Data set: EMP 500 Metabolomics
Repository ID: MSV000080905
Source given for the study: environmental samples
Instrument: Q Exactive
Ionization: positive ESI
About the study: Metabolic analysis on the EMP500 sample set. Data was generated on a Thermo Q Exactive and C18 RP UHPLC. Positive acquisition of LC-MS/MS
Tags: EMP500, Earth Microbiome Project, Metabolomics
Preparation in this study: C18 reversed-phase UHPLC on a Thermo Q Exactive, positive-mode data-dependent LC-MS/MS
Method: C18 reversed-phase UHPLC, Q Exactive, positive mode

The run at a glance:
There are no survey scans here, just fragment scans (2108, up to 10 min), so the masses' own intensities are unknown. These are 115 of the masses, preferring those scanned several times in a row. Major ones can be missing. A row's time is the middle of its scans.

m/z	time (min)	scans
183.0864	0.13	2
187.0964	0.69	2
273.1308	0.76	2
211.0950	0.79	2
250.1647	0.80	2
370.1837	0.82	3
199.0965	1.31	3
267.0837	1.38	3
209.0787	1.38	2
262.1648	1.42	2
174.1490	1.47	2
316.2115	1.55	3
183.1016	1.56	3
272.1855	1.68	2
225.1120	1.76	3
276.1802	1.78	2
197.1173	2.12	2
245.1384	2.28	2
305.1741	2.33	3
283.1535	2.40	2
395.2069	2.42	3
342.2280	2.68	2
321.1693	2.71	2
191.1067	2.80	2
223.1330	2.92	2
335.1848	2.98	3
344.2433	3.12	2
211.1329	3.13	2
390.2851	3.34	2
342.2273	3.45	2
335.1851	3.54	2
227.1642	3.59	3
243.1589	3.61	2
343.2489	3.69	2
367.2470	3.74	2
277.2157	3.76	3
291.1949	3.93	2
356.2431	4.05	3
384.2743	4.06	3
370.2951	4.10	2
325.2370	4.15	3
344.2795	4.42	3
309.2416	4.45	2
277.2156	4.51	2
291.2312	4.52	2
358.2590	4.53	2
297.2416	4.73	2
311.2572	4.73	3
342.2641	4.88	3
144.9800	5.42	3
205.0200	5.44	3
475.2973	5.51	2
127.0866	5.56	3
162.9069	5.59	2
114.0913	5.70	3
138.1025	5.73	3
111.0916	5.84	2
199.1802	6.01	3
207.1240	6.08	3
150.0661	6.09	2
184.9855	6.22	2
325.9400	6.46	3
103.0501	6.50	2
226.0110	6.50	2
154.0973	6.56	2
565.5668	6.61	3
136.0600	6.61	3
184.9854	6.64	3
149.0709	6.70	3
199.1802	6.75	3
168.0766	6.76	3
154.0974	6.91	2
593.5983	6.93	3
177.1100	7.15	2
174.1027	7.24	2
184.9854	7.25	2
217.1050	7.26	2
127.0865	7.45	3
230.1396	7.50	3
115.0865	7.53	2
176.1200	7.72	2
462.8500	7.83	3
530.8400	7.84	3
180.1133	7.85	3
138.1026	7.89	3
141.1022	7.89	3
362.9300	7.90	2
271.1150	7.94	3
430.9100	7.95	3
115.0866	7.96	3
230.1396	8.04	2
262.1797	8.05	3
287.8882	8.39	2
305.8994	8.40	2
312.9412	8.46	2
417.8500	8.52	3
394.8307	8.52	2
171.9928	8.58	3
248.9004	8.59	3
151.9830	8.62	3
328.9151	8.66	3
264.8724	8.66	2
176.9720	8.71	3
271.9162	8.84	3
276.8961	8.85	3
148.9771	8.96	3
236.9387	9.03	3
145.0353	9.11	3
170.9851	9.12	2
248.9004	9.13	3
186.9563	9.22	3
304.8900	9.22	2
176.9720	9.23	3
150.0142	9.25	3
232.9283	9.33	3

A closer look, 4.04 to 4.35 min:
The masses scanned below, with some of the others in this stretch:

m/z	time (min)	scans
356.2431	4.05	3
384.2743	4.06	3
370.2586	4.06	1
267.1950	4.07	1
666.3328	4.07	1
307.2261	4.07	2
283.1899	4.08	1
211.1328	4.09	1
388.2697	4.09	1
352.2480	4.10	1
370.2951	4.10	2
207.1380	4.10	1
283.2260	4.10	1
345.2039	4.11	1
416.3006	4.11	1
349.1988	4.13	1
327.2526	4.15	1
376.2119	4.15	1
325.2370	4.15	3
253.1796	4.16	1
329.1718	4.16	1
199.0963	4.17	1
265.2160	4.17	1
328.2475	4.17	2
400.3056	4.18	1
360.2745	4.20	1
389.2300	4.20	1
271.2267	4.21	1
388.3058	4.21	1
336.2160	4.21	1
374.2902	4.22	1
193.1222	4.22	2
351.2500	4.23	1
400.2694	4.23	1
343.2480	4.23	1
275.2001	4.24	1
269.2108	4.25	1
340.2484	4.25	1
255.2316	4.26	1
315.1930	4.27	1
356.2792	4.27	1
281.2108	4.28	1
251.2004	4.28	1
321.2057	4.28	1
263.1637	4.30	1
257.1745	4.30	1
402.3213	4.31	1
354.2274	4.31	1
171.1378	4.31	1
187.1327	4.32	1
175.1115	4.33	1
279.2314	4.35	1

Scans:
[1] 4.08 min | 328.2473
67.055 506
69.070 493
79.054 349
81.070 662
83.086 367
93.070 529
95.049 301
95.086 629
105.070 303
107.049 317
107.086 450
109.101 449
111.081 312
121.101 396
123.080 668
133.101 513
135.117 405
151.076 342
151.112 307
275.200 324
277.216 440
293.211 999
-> Ion C18H34NO4+, likely [M+NH4]+ of C18H30O4; structure open. (p = 0.93). Class: Fatty Acyls.
Peak assignments:
  67.055 = C5H7+
  69.070 = C5H9+
  79.054 = C6H7+
  81.070 = C6H9+
  83.086 = C6H11+
  93.070 = C7H9+
  95.049 = C6H7O+
  95.086 = C7H11+
  105.070 = C8H9+
  107.049 = C7H7O+
  107.086 = C8H11+
  109.101 = C8H13+
  111.081 = C7H11O+
  121.101 = C9H13+
  123.080 = C8H11O+
  133.101 = C10H13+
  135.117 = C10H15+
  151.076 = C9H11O2+
  151.112 = C10H15O+
  275.200 = C18H27O2+ loss of 2 H2O + NH3
  293.211 = C18H29O3+ loss of H2O + NH3

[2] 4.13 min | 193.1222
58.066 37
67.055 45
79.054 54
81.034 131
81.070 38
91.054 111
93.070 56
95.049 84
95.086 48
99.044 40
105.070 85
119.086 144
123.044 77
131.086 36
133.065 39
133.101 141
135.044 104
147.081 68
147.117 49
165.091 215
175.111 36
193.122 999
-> The ion is C12H17O2+. (p = 1.00).
Ranked candidates for C12H18O3 [M+H-H2O]+:
  2-furan-octanoic acid, O=C(O)CCCCCCCc1ccco1, p=14%
  Jasmonic acid, CCC=CCC1C(=O)CCC1CC(=O)O, p=7%
  other, p=79%
Peak assignments:
  67.055 = C5H7+
  79.054 = C6H7+
  81.034 = C5H5O+
  81.070 = C6H9+
  91.054 = C7H7+
  93.070 = C7H9+
  95.049 = C6H7O+ loss of C6H10O
  95.086 = C7H11+ loss of C5H6O2
  99.044 = C5H7O2+ loss of C7H10
  105.070 = C8H9+ loss of C4H8O2
  119.086 = C9H11+ loss of C3H6O2
  123.044 = C7H7O2+ loss of C5H10
  131.086 = C10H11+ loss of C2H6O2
  133.065 = C9H9O+ loss of C3H8O
  133.101 = C10H13+ loss of C2H4O2
  135.044 = C8H7O2+ loss of C4H10
  147.081 = C10H11O+ loss of C2H6O
  147.117 = C11H15+ loss of CH2O2
  165.091 = C10H13O2+ loss of C2H4
  175.111 = C12H15O+ loss of H2O
  193.122 = C12H17O2+ (precursor)

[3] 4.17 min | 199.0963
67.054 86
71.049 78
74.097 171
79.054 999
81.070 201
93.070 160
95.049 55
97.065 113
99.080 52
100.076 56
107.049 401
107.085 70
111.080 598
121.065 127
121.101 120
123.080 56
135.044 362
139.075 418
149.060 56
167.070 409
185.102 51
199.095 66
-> Ion C10H15O4+, likely [M+H]+ of C10H14O4; structure open. (p = 0.84).
Peak assignments:
  67.054 = C5H7+
  71.049 = C4H7O+
  79.054 = C6H7+
  81.070 = C6H9+
  93.070 = C7H9+
  95.049 = C6H7O+
  97.065 = C6H9O+
  99.080 = C6H11O+
  107.049 = C7H7O+ loss of C3H8O3
  107.085 = C8H11+ loss of C2H4O4
  111.080 = C7H11O+ loss of C3H4O3
  121.065 = C8H9O+ loss of C2H6O3
  121.101 = C9H13+ loss of CH2O4
  123.080 = C8H11O+ loss of C2H4O3
  135.044 = C8H7O2+
  139.075 = C8H11O2+ loss of C2H4O2
  149.060 = C9H9O2+
  167.070 = C9H11O3+ loss of CH4O
  199.095 = C10H15O4+ (precursor)

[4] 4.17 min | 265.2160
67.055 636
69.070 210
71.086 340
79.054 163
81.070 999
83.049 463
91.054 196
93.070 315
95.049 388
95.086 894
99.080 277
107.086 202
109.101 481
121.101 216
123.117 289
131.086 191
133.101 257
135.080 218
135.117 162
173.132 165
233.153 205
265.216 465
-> The ion is C17H29O2+. (p = 1.00).
Peak assignments:
  67.055 = C5H7+
  69.070 = C5H9+
  71.086 = C5H11+
  79.054 = C6H7+
  81.070 = C6H9+
  83.049 = C5H7O+
  91.054 = C7H7+
  93.070 = C7H9+
  95.049 = C6H7O+
  95.086 = C7H11+
  99.080 = C6H11O+
  107.086 = C8H11+
  109.101 = C8H13+
  121.101 = C9H13+
  123.117 = C9H15+
  131.086 = C10H11+
  133.101 = C10H13+
  135.080 = C9H11O+
  135.117 = C10H15+
  265.216 = C17H29O2+ (precursor)

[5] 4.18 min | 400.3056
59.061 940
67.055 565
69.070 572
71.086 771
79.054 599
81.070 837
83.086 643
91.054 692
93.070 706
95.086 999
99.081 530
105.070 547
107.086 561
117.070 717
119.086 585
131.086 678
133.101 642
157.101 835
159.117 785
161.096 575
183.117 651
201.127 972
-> Best ion formula, uncertain: C22H42NO5+. (p = 0.68).
Peak assignments:
  67.055 = C5H7+
  69.070 = C5H9+
  71.086 = C5H11+
  79.054 = C6H7+
  81.070 = C6H9+
  83.086 = C6H11+
  91.054 = C7H7+
  93.070 = C7H9+
  95.086 = C7H11+
  99.081 = C6H11O+
  105.070 = C8H9+
  107.086 = C8H11+
  117.070 = C9H9+
  119.086 = C9H11+
  131.086 = C10H11+
  133.101 = C10H13+
  157.101 = C12H13+
  159.117 = C12H15+
  161.096 = C11H13O+
  183.117 = C14H15+
  201.127 = C14H17O+

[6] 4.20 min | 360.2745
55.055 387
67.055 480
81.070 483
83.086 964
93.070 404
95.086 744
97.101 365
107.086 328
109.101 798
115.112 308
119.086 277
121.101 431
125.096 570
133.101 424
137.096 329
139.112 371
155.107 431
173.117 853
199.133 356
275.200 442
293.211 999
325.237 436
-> Tentatively the lipid FA 18:2;O3 methyl ester (C19H34O5, [M+NH4]+). (p = 0.52).
Peak assignments:
  55.055 = C4H7+
  67.055 = C5H7+
  81.070 = C6H9+
  83.086 = C6H11+
  93.070 = C7H9+
  95.086 = C7H11+
  97.101 = C7H13+
  107.086 = C8H11+
  109.101 = C8H13+
  115.112 = C7H15O+
  119.086 = C9H11+
  121.101 = C9H13+
  125.096 = C8H13O+
  133.101 = C10H13+
  137.096 = C9H13O+
  139.112 = C9H15O+
  155.107 = C9H15O2+
  173.117 = C9H17O3+
  199.133 = C11H19O3+
  275.200 = C18H27O2+
  293.211 = C18H29O3+
  325.237 = C19H33O4+ loss of H2O + NH3

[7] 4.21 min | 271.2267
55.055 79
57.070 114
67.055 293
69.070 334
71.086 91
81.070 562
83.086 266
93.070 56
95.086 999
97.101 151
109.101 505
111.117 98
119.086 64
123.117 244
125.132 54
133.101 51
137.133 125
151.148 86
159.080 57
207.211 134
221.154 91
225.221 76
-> The ion is C16H31O3+. (p = 0.99).
Peak assignments:
  55.055 = C4H7+
  57.070 = C4H9+
  67.055 = C5H7+
  69.070 = C5H9+
  71.086 = C5H11+
  81.070 = C6H9+
  83.086 = C6H11+
  93.070 = C7H9+
  95.086 = C7H11+
  97.101 = C7H13+
  109.101 = C8H13+
  111.117 = C8H15+
  119.086 = C9H11+
  123.117 = C9H15+
  125.132 = C9H17+
  133.101 = C10H13+
  137.133 = C10H17+
  151.148 = C11H19+
  207.211 = C15H27+ loss of CH2O2 + H2O
  225.221 = C15H29O+ loss of CH2O2

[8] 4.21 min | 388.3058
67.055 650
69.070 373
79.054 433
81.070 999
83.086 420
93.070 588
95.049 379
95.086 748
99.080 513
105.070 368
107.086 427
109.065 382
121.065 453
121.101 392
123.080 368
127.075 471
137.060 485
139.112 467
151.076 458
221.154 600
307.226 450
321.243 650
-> The ion is C21H42NO5+. This ion alone may not settle the call. (p = 0.96).
Peak assignments:
  67.055 = C5H7+
  69.070 = C5H9+
  79.054 = C6H7+
  81.070 = C6H9+
  83.086 = C6H11+
  93.070 = C7H9+
  95.049 = C6H7O+
  95.086 = C7H11+
  99.080 = C6H11O+
  105.070 = C8H9+
  107.086 = C8H11+
  109.065 = C7H9O+
  121.065 = C8H9O+
  121.101 = C9H13+
  123.080 = C8H11O+
  127.075 = C7H11O2+
  137.060 = C8H9O2+
  139.112 = C9H15O+
  151.076 = C9H11O2+
  307.226 = C19H31O3+
  321.243 = C20H33O3+

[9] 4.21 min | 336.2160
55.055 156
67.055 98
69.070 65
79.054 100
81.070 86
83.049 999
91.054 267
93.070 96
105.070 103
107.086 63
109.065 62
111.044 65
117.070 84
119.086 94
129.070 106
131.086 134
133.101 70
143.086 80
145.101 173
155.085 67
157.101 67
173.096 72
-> Ion C19H30NO4+, likely [M+NH4]+ of C19H26O4; structure open. (p = 0.84).
Peak assignments:
  55.055 = C4H7+
  67.055 = C5H7+
  69.070 = C5H9+
  79.054 = C6H7+
  81.070 = C6H9+
  83.049 = C5H7O+
  91.054 = C7H7+
  93.070 = C7H9+
  105.070 = C8H9+
  107.086 = C8H11+
  109.065 = C7H9O+
  111.044 = C6H7O2+
  117.070 = C9H9+
  119.086 = C9H11+
  129.070 = C10H9+
  131.086 = C10H11+
  133.101 = C10H13+
  143.086 = C11H11+
  145.101 = C11H13+
  155.085 = C12H11+
  157.101 = C12H13+
  173.096 = C12H13O+

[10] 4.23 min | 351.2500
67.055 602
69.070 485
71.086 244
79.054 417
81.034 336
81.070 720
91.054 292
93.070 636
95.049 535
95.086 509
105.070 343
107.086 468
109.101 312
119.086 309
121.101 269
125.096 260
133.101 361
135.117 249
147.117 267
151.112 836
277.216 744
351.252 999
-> Best ion formula, uncertain: C21H35O4+. (p = 0.80).
Peak assignments:
  67.055 = C5H7+
  69.070 = C5H9+
  71.086 = C5H11+
  79.054 = C6H7+
  81.034 = C5H5O+
  81.070 = C6H9+
  91.054 = C7H7+
  93.070 = C7H9+
  95.049 = C6H7O+
  95.086 = C7H11+
  105.070 = C8H9+
  107.086 = C8H11+
  109.101 = C8H13+
  119.086 = C9H11+
  121.101 = C9H13+
  125.096 = C8H13O+
  133.101 = C10H13+
  135.117 = C10H15+
  147.117 = C11H15+
  151.112 = C10H15O+
  277.216 = C18H29O2+ loss of C3H6O2
  351.252 = C21H35O4+ (precursor)

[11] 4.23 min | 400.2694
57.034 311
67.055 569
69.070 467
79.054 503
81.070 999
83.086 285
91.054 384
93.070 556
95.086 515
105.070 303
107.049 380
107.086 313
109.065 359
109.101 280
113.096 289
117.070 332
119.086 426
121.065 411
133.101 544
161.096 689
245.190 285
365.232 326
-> Ion C21H38NO6+, likely [M+NH4]+ of C21H34O6; structure open. (p = 0.72).
Ranked candidates for C21H34O6 [M+NH4]+:
  CCCCC(O)CC(O)C=CC1C(O)CC(=O)C1CCCCC=CC(=O)O, p=31%
  other, p=69%
Peak assignments:
  57.034 = C3H5O+
  67.055 = C5H7+
  69.070 = C5H9+
  79.054 = C6H7+
  81.070 = C6H9+
  83.086 = C6H11+
  91.054 = C7H7+
  93.070 = C7H9+
  95.086 = C7H11+
  105.070 = C8H9+
  107.049 = C7H7O+
  107.086 = C8H11+
  109.065 = C7H9O+
  109.101 = C8H13+
  113.096 = C7H13O+
  117.070 = C9H9+
  119.086 = C9H11+
  121.065 = C8H9O+
  133.101 = C10H13+
  161.096 = C11H13O+
  365.232 = C21H33O5+ loss of H2O + NH3

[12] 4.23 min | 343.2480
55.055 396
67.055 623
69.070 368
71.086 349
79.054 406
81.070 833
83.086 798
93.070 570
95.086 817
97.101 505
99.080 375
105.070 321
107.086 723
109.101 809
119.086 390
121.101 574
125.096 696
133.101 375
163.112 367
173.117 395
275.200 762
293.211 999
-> Comes out with scan 6, and the two masses fit one molecule, C19H34O5, as [M+NH4]+ there and [M+H]+ here. That would make the ion C19H35O5+.
Peak assignments:
  55.055 = C4H7+
  67.055 = C5H7+
  69.070 = C5H9+
  71.086 = C5H11+
  79.054 = C6H7+
  81.070 = C6H9+
  83.086 = C6H11+
  93.070 = C7H9+
  95.086 = C7H11+
  97.101 = C7H13+
  99.080 = C6H11O+
  105.070 = C8H9+
  107.086 = C8H11+
  109.101 = C8H13+
  119.086 = C9H11+
  121.101 = C9H13+
  125.096 = C8H13O+
  133.101 = C10H13+

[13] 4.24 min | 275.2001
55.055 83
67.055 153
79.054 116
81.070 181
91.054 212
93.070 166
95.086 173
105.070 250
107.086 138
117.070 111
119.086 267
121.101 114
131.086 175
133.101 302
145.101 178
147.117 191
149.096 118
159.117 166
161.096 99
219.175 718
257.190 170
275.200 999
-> The ion is C18H27O2+. (p = 1.00). Class: Fatty Acyls.
Peak assignments:
  55.055 = C4H7+
  67.055 = C5H7+
  79.054 = C6H7+
  81.070 = C6H9+
  91.054 = C7H7+
  93.070 = C7H9+
  95.086 = C7H11+
  105.070 = C8H9+
  107.086 = C8H11+
  117.070 = C9H9+
  119.086 = C9H11+
  121.101 = C9H13+
  131.086 = C10H11+
  133.101 = C10H13+
  145.101 = C11H13+
  147.117 = C11H15+
  149.096 = C10H13O+
  159.117 = C12H15+
  161.096 = C11H13O+
  219.175 = C15H23O+ loss of C3H4O
  257.190 = C18H25O+ loss of H2O
  275.200 = C18H27O2+ (precursor)

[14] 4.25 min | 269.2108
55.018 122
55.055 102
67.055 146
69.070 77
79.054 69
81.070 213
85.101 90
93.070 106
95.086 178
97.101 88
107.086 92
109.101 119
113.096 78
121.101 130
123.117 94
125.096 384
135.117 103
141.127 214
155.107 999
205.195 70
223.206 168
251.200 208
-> Tentatively the lipid FA 16:2;O (C16H28O3, [M+H]+). (p = 0.55).
Peak assignments:
  55.018 = C3H3O+
  55.055 = C4H7+
  67.055 = C5H7+
  69.070 = C5H9+
  79.054 = C6H7+
  81.070 = C6H9+
  85.101 = C6H13+
  93.070 = C7H9+
  95.086 = C7H11+
  97.101 = C7H13+
  107.086 = C8H11+
  109.101 = C8H13+
  113.096 = C7H13O+
  121.101 = C9H13+
  123.117 = C9H15+
  125.096 = C8H13O+
  135.117 = C10H15+
  141.127 = C9H17O+
  155.107 = C9H15O2+
  205.195 = C15H25+ loss of CH2O2 + H2O
  223.206 = C15H27O+ loss of CH2O2
  251.200 = C16H27O2+ loss of H2O

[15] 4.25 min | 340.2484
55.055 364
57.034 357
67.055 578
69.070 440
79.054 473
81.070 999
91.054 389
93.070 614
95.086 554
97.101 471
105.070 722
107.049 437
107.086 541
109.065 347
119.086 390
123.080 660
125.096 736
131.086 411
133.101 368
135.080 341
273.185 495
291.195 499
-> Tentatively the lipid FA 18:4;O2 methyl ester (C19H30O4, [M+NH4]+). (p = 0.55).
Peak assignments:
  55.055 = C4H7+
  57.034 = C3H5O+
  67.055 = C5H7+
  69.070 = C5H9+
  79.054 = C6H7+
  81.070 = C6H9+
  91.054 = C7H7+
  93.070 = C7H9+
  95.086 = C7H11+
  97.101 = C7H13+
  105.070 = C8H9+
  107.049 = C7H7O+
  107.086 = C8H11+
  109.065 = C7H9O+
  119.086 = C9H11+
  123.080 = C8H11O+
  125.096 = C8H13O+
  131.086 = C10H11+
  133.101 = C10H13+
  135.080 = C9H11O+
  273.185 = C18H25O2+
  291.195 = C18H27O3+

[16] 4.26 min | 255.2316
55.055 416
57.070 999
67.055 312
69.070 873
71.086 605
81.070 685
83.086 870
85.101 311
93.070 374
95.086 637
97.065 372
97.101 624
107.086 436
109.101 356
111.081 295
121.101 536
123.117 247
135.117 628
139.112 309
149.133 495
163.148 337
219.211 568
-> The ion is C16H31O2+. (p = 1.00). Class: Fatty Acyls.
Peak assignments:
  55.055 = C4H7+
  57.070 = C4H9+
  67.055 = C5H7+
  69.070 = C5H9+
  71.086 = C5H11+
  81.070 = C6H9+
  83.086 = C6H11+
  85.101 = C6H13+
  93.070 = C7H9+
  95.086 = C7H11+
  97.065 = C6H9O+
  97.101 = C7H13+
  107.086 = C8H11+
  109.101 = C8H13+
  111.081 = C7H11O+
  121.101 = C9H13+
  123.117 = C9H15+
  135.117 = C10H15+
  139.112 = C9H15O+
  219.211 = C16H27+ loss of 2 H2O

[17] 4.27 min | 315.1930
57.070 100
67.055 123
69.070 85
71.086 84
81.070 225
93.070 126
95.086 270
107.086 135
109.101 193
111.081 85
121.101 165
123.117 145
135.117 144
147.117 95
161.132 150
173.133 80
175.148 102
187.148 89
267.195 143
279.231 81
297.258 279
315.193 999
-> Best ion formula, uncertain: C20H27O3+. A better scan would help confirm this. (p = 0.76).
Peak assignments:
  57.070 = C4H9+
  67.055 = C5H7+
  69.070 = C5H9+
  71.086 = C5H11+
  81.070 = C6H9+
  93.070 = C7H9+
  95.086 = C7H11+
  107.086 = C8H11+
  109.101 = C8H13+
  111.081 = C7H11O+
  121.101 = C9H13+
  123.117 = C9H15+
  135.117 = C10H15+
  147.117 = C11H15+
  161.132 = C12H17+
  173.133 = C13H17+
  175.148 = C13H19+
  187.148 = C14H19+
  315.193 = C20H27O3+ (precursor)

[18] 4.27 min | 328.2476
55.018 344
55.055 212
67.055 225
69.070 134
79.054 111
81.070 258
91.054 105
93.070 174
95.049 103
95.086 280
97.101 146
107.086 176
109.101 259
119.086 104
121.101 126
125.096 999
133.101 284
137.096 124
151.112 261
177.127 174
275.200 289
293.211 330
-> Ion C18H34NO4+, likely [M+NH4]+ of C18H30O4; structure open. (p = 0.98).
Peak assignments:
  55.018 = C3H3O+
  55.055 = C4H7+
  67.055 = C5H7+
  69.070 = C5H9+
  79.054 = C6H7+
  81.070 = C6H9+
  91.054 = C7H7+
  93.070 = C7H9+
  95.049 = C6H7O+
  95.086 = C7H11+
  97.101 = C7H13+
  107.086 = C8H11+
  109.101 = C8H13+
  119.086 = C9H11+
  121.101 = C9H13+
  125.096 = C8H13O+
  133.101 = C10H13+
  137.096 = C9H13O+
  151.112 = C10H15O+
  177.127 = C12H17O+
  275.200 = C18H27O2+ loss of 2 H2O + NH3
  293.211 = C18H29O3+ loss of H2O + NH3

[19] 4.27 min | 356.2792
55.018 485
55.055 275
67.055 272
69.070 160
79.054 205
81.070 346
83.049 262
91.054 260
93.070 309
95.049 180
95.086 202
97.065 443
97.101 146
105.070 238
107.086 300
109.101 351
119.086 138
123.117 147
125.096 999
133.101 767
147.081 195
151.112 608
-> Ion C20H38NO4+, likely [M+NH4]+ of C20H34O4; structure open. (p = 0.96).
Peak assignments:
  55.018 = C3H3O+
  55.055 = C4H7+
  67.055 = C5H7+
  69.070 = C5H9+
  79.054 = C6H7+
  81.070 = C6H9+
  83.049 = C5H7O+
  91.054 = C7H7+
  93.070 = C7H9+
  95.049 = C6H7O+
  95.086 = C7H11+
  97.065 = C6H9O+
  97.101 = C7H13+
  105.070 = C8H9+
  107.086 = C8H11+
  109.101 = C8H13+
  119.086 = C9H11+
  123.117 = C9H15+
  125.096 = C8H13O+
  133.101 = C10H13+
  147.081 = C10H11O+
  151.112 = C10H15O+

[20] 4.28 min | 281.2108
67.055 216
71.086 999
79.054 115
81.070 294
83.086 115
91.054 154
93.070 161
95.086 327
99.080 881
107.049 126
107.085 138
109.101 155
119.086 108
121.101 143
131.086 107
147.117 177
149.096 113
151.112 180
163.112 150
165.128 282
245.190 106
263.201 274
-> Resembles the [M+H]+ spectrum of FA 18:3;O (m/z 295.2268); the precursor differs by -CH2. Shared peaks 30, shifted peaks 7. Formula C17H28O3, [M+H]+. Probably one CH2 fewer (demethylated form or lower homolog); the site is not known. The link is tentative.
Peak assignments:
  67.055 = C5H7+
  71.086 = C5H11+
  79.054 = C6H7+
  81.070 = C6H9+
  83.086 = C6H11+
  91.054 = C7H7+
  93.070 = C7H9+
  95.086 = C7H11+
  99.080 = C6H11O+
  107.049 = C7H7O+
  107.085 = C8H11+
  109.101 = C8H13+
  119.086 = C9H11+
  121.101 = C9H13+
  131.086 = C10H11+
  147.117 = C11H15+
  149.096 = C10H13O+
  151.112 = C10H15O+
  163.112 = C11H15O+
  165.128 = C11H17O+
  263.201 = C17H27O2+ loss of H2O

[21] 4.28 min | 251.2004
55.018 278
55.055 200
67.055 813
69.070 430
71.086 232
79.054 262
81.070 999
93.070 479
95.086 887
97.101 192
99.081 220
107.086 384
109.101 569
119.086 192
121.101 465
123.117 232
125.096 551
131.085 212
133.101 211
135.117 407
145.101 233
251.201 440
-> Appears at about the same time as scan 14, and the two masses fit one molecule, C16H28O3, as [M+H]+ there and [M+H-H2O]+ here. The ion is then C16H27O2+.
Peak assignments:
  55.018 = C3H3O+
  55.055 = C4H7+
  67.055 = C5H7+
  69.070 = C5H9+
  71.086 = C5H11+
  79.054 = C6H7+
  81.070 = C6H9+
  93.070 = C7H9+
  95.086 = C7H11+
  97.101 = C7H13+
  99.081 = C6H11O+
  107.086 = C8H11+
  109.101 = C8H13+
  119.086 = C9H11+
  121.101 = C9H13+
  123.117 = C9H15+
  125.096 = C8H13O+
  131.085 = C10H11+
  133.101 = C10H13+
  135.117 = C10H15+
  251.201 = C16H27O2+ (precursor)

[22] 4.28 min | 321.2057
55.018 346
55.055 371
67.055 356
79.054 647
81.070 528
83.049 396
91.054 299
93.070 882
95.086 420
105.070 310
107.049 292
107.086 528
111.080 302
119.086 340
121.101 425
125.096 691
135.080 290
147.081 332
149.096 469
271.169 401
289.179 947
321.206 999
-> The ion is C19H29O4+. (p = 1.00).
Peak assignments:
  55.018 = C3H3O+
  55.055 = C4H7+
  67.055 = C5H7+
  79.054 = C6H7+
  81.070 = C6H9+
  83.049 = C5H7O+
  91.054 = C7H7+
  93.070 = C7H9+
  95.086 = C7H11+
  105.070 = C8H9+
  107.049 = C7H7O+
  107.086 = C8H11+
  111.080 = C7H11O+
  119.086 = C9H11+
  121.101 = C9H13+
  125.096 = C8H13O+
  135.080 = C9H11O+
  147.081 = C10H11O+
  149.096 = C10H13O+
  271.169 = C18H23O2+
  289.179 = C18H25O3+ loss of CH4O
  321.206 = C19H29O4+ (precursor)

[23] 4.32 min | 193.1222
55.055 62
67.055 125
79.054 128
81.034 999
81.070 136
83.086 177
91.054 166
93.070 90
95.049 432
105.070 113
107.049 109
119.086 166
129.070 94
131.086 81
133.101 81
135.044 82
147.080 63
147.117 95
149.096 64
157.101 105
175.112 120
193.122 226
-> The ion is C12H17O2+. May be an in-source fragment. (p = 1.00).
Peak assignments:
  55.055 = C4H7+
  67.055 = C5H7+
  79.054 = C6H7+
  81.034 = C5H5O+
  81.070 = C6H9+
  83.086 = C6H11+
  91.054 = C7H7+
  93.070 = C7H9+
  95.049 = C6H7O+ loss of C6H10O
  105.070 = C8H9+ loss of C4H8O2
  107.049 = C7H7O+ loss of C5H10O
  119.086 = C9H11+ loss of C3H6O2
  129.070 = C10H9+
  131.086 = C10H11+ loss of C2H6O2
  133.101 = C10H13+ loss of C2H4O2
  135.044 = C8H7O2+ loss of C4H10
  147.080 = C10H11O+ loss of C2H6O
  147.117 = C11H15+ loss of CH2O2
  149.096 = C10H13O+ loss of C2H4O
  157.101 = C12H13+ loss of 2 H2O
  175.112 = C12H15O+ loss of H2O
  193.122 = C12H17O2+ (precursor)

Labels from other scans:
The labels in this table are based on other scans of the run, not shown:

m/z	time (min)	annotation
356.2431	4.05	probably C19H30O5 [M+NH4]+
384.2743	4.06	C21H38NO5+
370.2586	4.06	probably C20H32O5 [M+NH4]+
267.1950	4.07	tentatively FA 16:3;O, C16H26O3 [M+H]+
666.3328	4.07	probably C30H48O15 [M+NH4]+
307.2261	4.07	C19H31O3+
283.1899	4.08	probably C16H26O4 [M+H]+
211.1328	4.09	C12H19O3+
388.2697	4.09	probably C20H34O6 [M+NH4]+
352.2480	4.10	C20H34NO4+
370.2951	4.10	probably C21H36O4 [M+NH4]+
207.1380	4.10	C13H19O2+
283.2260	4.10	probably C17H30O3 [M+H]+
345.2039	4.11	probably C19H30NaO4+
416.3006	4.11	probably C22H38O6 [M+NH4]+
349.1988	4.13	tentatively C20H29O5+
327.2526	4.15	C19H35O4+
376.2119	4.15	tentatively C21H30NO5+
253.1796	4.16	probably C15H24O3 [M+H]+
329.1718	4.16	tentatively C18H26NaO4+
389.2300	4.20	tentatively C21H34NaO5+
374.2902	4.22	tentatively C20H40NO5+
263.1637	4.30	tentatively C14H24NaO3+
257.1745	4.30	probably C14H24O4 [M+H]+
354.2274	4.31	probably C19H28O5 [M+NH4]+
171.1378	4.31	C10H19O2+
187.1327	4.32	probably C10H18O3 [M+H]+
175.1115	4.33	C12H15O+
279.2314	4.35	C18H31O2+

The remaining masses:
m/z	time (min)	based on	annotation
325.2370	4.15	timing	probably [M+H-H2O]+ of the molecule that gives 360.2745 (tentatively FA 18:2;O3 methyl ester)
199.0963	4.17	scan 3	probably C10H14O4 [M+H]+
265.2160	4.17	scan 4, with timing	probably [M+H-H2O]+ of the molecule that gives 283.2260 (C17H30O3)
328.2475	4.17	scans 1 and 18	probably C18H30O4 [M+NH4]+
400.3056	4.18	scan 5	tentatively C22H42NO5+
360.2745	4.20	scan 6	tentatively FA 18:2;O3 methyl ester, C19H34O5 [M+NH4]+
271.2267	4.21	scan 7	C16H31O3+
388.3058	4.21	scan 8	probably C21H42NO5+
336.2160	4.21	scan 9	probably C19H26O4 [M+NH4]+
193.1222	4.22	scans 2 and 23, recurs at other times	C12H17O2+ (perhaps background, or a peak's tail)
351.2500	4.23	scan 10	tentatively C21H35O4+
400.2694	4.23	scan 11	probably C21H34O6 [M+NH4]+
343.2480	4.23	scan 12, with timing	probably [M+H]+ of the molecule that gives 360.2745 (tentatively FA 18:2;O3 methyl ester)
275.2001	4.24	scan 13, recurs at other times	C18H27O2+ (perhaps background, or a peak's tail)
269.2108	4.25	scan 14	tentatively FA 16:2;O, C16H28O3 [M+H]+
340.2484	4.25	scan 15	tentatively FA 18:4;O2 methyl ester, C19H30O4 [M+NH4]+
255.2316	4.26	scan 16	C16H31O2+
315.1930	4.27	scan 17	tentatively C20H27O3+
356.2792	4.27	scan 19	probably C20H34O4 [M+NH4]+
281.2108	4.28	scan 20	probably C17H28O3 [M+H]+
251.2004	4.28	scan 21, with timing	probably [M+H-H2O]+ of the molecule that gives 269.2108 (tentatively FA 16:2;O)
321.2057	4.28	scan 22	C19H29O4+
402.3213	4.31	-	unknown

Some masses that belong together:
- At 4.10 min, 2 masses probably come from one molecule, C17H30O3: 283.2260 [M+H]+ and 265.2160 [M+H-H2O]+.
- At 4.20 min, 3 masses probably come from one molecule, tentatively FA 18:2;O3 methyl ester (C19H34O5): 360.2745 [M+NH4]+, 343.2480 [M+H]+ and 325.2370 [M+H-H2O]+.
- At 4.25 min, 2 masses probably come from one molecule, tentatively FA 16:2;O (C16H28O3): 269.2108 [M+H]+ and 251.2004 [M+H-H2O]+.